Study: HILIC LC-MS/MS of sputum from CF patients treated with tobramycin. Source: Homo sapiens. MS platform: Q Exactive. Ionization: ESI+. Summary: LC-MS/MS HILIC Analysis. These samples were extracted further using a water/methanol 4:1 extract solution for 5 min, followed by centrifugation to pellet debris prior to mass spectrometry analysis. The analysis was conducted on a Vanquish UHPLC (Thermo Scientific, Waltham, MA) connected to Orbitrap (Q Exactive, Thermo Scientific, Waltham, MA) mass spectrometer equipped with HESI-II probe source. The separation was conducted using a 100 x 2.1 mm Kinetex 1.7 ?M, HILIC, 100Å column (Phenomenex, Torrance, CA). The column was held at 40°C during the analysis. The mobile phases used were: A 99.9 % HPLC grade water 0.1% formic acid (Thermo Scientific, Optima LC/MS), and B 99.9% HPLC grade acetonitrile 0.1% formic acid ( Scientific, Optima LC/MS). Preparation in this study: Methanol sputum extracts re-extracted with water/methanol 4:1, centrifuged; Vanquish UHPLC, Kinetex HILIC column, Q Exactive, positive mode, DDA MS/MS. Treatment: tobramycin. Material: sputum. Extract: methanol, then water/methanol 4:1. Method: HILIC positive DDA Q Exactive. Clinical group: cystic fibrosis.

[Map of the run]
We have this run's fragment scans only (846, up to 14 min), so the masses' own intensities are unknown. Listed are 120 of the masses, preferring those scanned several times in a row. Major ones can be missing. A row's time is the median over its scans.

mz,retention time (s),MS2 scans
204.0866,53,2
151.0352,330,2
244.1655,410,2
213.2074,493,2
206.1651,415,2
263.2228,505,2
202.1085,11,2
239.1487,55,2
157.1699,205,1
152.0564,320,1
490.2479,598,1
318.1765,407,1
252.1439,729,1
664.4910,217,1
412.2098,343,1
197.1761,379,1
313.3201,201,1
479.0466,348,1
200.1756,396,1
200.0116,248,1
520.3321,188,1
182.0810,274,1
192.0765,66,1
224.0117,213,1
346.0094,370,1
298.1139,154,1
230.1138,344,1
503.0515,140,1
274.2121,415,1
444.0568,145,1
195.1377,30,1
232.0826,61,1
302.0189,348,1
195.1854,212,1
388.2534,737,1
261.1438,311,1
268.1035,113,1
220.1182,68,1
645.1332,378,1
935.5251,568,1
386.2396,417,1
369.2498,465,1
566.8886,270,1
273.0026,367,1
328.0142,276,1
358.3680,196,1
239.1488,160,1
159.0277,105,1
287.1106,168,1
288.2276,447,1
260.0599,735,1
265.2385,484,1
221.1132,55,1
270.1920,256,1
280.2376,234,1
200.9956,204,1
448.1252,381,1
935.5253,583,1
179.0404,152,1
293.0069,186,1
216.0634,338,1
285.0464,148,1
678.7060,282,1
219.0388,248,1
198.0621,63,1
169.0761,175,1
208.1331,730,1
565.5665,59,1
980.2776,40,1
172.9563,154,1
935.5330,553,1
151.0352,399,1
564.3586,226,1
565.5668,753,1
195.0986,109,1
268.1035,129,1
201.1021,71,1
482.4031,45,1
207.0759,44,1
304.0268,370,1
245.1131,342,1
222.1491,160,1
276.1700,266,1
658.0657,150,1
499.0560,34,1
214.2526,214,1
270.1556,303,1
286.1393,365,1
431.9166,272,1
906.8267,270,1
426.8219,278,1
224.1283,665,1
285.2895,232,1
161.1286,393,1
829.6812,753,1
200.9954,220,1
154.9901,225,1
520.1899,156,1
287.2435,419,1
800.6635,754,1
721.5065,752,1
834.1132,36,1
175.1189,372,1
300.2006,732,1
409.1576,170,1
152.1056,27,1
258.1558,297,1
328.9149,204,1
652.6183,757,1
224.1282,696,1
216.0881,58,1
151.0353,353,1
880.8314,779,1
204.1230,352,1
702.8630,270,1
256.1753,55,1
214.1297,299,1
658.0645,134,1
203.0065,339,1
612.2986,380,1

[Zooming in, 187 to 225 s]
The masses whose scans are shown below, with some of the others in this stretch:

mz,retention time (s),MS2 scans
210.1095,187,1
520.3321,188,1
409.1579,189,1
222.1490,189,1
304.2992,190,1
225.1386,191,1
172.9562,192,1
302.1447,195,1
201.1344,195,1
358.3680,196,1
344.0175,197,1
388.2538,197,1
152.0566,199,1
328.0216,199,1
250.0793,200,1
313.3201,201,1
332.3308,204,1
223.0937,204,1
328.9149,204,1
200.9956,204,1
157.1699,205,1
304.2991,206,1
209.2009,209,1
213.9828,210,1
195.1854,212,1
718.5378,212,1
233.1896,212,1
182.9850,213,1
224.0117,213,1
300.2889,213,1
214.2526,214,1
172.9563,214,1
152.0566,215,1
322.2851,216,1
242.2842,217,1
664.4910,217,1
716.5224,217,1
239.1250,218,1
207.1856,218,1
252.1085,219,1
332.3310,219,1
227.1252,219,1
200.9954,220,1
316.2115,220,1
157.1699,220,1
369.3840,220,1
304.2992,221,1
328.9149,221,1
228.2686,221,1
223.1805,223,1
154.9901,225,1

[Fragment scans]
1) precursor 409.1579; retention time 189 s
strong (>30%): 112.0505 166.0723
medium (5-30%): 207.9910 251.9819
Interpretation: Small ions: 166.0723 C6H8N5O+, 112.0505 C4H6N3O+.

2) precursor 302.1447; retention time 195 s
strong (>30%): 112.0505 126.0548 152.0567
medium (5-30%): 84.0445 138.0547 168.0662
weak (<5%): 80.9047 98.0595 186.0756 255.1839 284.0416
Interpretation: Small ions: 112.0505 C4H6N3O+, 84.0445 C4H6NO+.

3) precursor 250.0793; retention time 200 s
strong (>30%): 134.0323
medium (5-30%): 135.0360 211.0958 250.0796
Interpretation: Tentatively Deoxycytidine, N=c1ccn(C2CC(O)C(CO)O2)c(O)n1 (C9H13N3O4, [M+Na]+).
Possible structures for C9H13N3O4 [M+Na]+ (probability):
- Deoxycytidine, N=c1ccn(C2CC(O)C(CO)O2)c(O)n1, p=61%
- CC1OC(n2ccc(N)nc2=O)C(O)C1O, p=4%
- other, p=35%
Peaks:
- 134.0323 C4H5N3NaO+
- 250.0796 precursor

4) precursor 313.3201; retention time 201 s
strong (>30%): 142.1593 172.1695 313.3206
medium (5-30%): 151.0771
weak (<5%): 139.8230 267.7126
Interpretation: Tentative composition C19H41N2O+. A better scan would help confirm this.
Peaks:
- 142.1593 C9H20N+
- 172.1695 C10H22NO+
- 313.3206 precursor

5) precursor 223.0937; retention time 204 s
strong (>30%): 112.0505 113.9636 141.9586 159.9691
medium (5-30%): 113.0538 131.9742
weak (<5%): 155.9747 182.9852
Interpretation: The ion is C8H11N6O2+. Much of the strong signal is not assigned to this ion.

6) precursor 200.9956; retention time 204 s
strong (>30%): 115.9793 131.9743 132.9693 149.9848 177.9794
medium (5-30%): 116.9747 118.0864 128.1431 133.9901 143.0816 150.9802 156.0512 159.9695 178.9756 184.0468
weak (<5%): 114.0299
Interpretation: Reads as inorganic or metal-containing ion.

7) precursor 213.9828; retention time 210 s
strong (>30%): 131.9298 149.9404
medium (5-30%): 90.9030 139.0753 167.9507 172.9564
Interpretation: Reads as inorganic or metal-containing ion.

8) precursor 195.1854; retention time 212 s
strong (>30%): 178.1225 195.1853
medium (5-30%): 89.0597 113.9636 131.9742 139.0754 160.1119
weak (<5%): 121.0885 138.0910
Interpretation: Not annotated.

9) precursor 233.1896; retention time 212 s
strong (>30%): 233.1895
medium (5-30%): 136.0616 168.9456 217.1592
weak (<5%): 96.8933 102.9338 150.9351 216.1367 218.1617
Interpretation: Tentative composition C16H25O+. A better scan would help confirm this.

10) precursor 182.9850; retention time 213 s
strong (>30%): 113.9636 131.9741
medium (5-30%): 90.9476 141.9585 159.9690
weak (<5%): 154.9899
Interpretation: Reads as inorganic or metal-containing ion.

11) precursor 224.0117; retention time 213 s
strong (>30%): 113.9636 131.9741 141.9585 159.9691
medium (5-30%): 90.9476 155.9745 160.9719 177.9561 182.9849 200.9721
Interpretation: Reads as inorganic or metal-containing ion.

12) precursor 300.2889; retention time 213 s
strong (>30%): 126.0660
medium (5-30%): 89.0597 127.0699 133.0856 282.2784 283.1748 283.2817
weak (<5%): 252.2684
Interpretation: C18H38NO2+; most likely C18H37NO2 as [M+H]+. No structure assigned. Much of the strong signal is not assigned to this ion.

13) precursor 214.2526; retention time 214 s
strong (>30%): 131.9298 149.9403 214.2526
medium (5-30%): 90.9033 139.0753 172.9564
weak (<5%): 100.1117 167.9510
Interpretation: Tentative composition C14H32N+. Much of the strong signal is not assigned to this ion.

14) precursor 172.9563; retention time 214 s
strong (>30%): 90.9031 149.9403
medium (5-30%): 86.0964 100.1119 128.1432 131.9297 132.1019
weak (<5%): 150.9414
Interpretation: Reads as inorganic or metal-containing ion.

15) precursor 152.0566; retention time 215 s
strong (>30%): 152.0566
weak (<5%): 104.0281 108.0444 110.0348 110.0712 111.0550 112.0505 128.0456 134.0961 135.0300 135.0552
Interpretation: The ion is C5H6N5O+. A better scan would help confirm this.
Peaks:
- 110.0348 C4H4N3O+
- 112.0505 C4H6N3O+
- 135.0300 C5H3N4O+
- 152.0566 precursor

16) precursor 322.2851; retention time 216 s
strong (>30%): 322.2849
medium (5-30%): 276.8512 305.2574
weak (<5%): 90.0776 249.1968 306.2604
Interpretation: C19H36N3O+; most likely C19H35N3O as [M+H]+. No structure assigned.
Possible structures for C19H35N3O [M+H]+ (probability):
- CC(C)CN1CCC(CNC(=O)C2CC3CCCC(C2)C3N)C1, p=24%
- other, p=76%
Peaks:
- 249.1968 C15H25N2O+
- 305.2574 C19H33N2O+
- 322.2849 precursor

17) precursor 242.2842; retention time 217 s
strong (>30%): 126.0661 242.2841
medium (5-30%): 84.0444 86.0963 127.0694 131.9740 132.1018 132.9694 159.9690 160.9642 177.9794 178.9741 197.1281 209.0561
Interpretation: Tentative composition C16H36N+. A better scan would help confirm this. Much of the strong signal is not assigned to this ion.

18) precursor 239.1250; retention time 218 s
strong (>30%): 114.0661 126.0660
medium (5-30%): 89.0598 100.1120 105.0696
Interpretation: Tentative composition C11H20NaO4+. The call may need more than this one scan.
Peaks:
- 89.0598 C4H9O2+
- 105.0696 C8H9+

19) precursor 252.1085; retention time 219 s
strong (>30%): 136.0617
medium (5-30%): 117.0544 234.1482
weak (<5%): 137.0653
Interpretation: C10H14N5O3+; most likely C10H13N5O3 as [M+H]+. No structure assigned.
Peaks:
- 117.0544 C5H9O3+
- 136.0617 C5H6N5+

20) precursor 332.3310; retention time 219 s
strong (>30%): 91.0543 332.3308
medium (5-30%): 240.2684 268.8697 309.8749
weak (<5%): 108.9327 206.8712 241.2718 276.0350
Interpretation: Tentatively Benzyl-dimethyl-tetradecylammonium, CCCCCCCCCCCCCC[N+](C)(C)Cc1ccccc1 or a related isomer (C23H42N, [M]+). Likely class: Benzene and substituted derivatives. A better scan would help confirm this.
Peaks:
- 91.0543 C7H7+
- 240.2684 C16H34N+
- 332.3308 precursor

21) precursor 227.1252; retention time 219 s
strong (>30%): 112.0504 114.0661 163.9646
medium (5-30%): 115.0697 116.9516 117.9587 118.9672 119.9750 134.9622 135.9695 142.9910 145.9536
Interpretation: Tentative composition C8H15N6O2+.
Peaks:
- 112.0504 C4H6N3O+
- 114.0661 C4H8N3O+

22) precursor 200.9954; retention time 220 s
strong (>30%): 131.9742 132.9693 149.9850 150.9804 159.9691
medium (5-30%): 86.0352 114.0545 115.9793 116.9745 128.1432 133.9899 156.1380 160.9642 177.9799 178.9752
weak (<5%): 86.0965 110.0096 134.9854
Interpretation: Reads as inorganic or metal-containing ion.

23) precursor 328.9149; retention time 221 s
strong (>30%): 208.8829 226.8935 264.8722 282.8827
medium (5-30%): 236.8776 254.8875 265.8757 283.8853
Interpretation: Reads as inorganic or metal-containing ion.

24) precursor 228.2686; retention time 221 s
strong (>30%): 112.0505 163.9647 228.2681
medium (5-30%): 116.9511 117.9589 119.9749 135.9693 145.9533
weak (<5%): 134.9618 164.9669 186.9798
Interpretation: Tentative composition C15H34N+. A better scan would help confirm this. Much of the strong signal is not assigned to this ion.

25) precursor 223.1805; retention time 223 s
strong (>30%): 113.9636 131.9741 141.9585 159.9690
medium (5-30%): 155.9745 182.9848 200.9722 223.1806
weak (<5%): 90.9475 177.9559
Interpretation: Reads as inorganic or metal-containing ion.

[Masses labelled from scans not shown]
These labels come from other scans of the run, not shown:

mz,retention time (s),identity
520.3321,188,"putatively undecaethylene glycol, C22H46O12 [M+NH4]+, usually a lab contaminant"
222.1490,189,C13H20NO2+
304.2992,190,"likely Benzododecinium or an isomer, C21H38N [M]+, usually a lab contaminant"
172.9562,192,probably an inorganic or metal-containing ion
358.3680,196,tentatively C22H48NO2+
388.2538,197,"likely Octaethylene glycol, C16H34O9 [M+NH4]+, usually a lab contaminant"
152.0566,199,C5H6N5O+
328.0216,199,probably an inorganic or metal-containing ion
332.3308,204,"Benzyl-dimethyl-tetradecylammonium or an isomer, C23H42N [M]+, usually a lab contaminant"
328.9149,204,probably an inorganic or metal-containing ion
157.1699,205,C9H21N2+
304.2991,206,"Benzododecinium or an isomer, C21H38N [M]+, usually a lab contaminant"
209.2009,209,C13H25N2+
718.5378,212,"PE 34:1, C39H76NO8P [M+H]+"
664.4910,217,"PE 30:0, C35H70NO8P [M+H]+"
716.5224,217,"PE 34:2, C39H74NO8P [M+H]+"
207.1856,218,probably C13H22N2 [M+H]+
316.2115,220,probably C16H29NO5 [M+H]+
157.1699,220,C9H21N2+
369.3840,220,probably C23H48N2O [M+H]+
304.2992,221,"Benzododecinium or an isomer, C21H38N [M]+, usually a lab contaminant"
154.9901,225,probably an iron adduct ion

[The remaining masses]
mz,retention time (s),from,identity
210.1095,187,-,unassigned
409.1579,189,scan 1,unassigned
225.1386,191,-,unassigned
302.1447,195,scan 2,unassigned
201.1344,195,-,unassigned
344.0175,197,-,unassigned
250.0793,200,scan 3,"tentatively Deoxycytidine, C9H13N3O4 [M+Na]+"
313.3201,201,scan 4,tentatively C19H41N2O+
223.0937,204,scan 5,probably C8H11N6O2+ (the spectrum may be mixed)
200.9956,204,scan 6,probably an inorganic or metal-containing ion
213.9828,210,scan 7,probably an inorganic or metal-containing ion
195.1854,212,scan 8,unassigned
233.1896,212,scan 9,tentatively C16H25O+
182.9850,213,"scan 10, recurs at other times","probably an inorganic or metal-containing ion (perhaps background, or a peak's tail)"
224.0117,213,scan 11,probably an inorganic or metal-containing ion
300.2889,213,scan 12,probably C18H37NO2 [M+H]+ (the spectrum may be mixed)
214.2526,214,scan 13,tentatively C14H32N+ (the spectrum may be mixed)
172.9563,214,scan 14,probably an inorganic or metal-containing ion
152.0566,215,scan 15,probably C5H6N5O+
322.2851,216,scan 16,probably C19H35N3O [M+H]+
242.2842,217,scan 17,tentatively C16H36N+ (the spectrum may be mixed)
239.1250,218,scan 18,tentatively C11H20NaO4+
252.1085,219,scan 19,probably C10H13N5O3 [M+H]+
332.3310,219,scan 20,"tentatively Benzyl-dimethyl-tetradecylammonium or an isomer, C23H42N [M]+, usually a lab contaminant"
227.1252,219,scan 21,tentatively C8H15N6O2+
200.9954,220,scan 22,probably an inorganic or metal-containing ion
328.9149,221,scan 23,probably an inorganic or metal-containing ion
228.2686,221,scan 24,tentatively C15H34N+ (the spectrum may be mixed)
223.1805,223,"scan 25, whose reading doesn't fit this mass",unassigned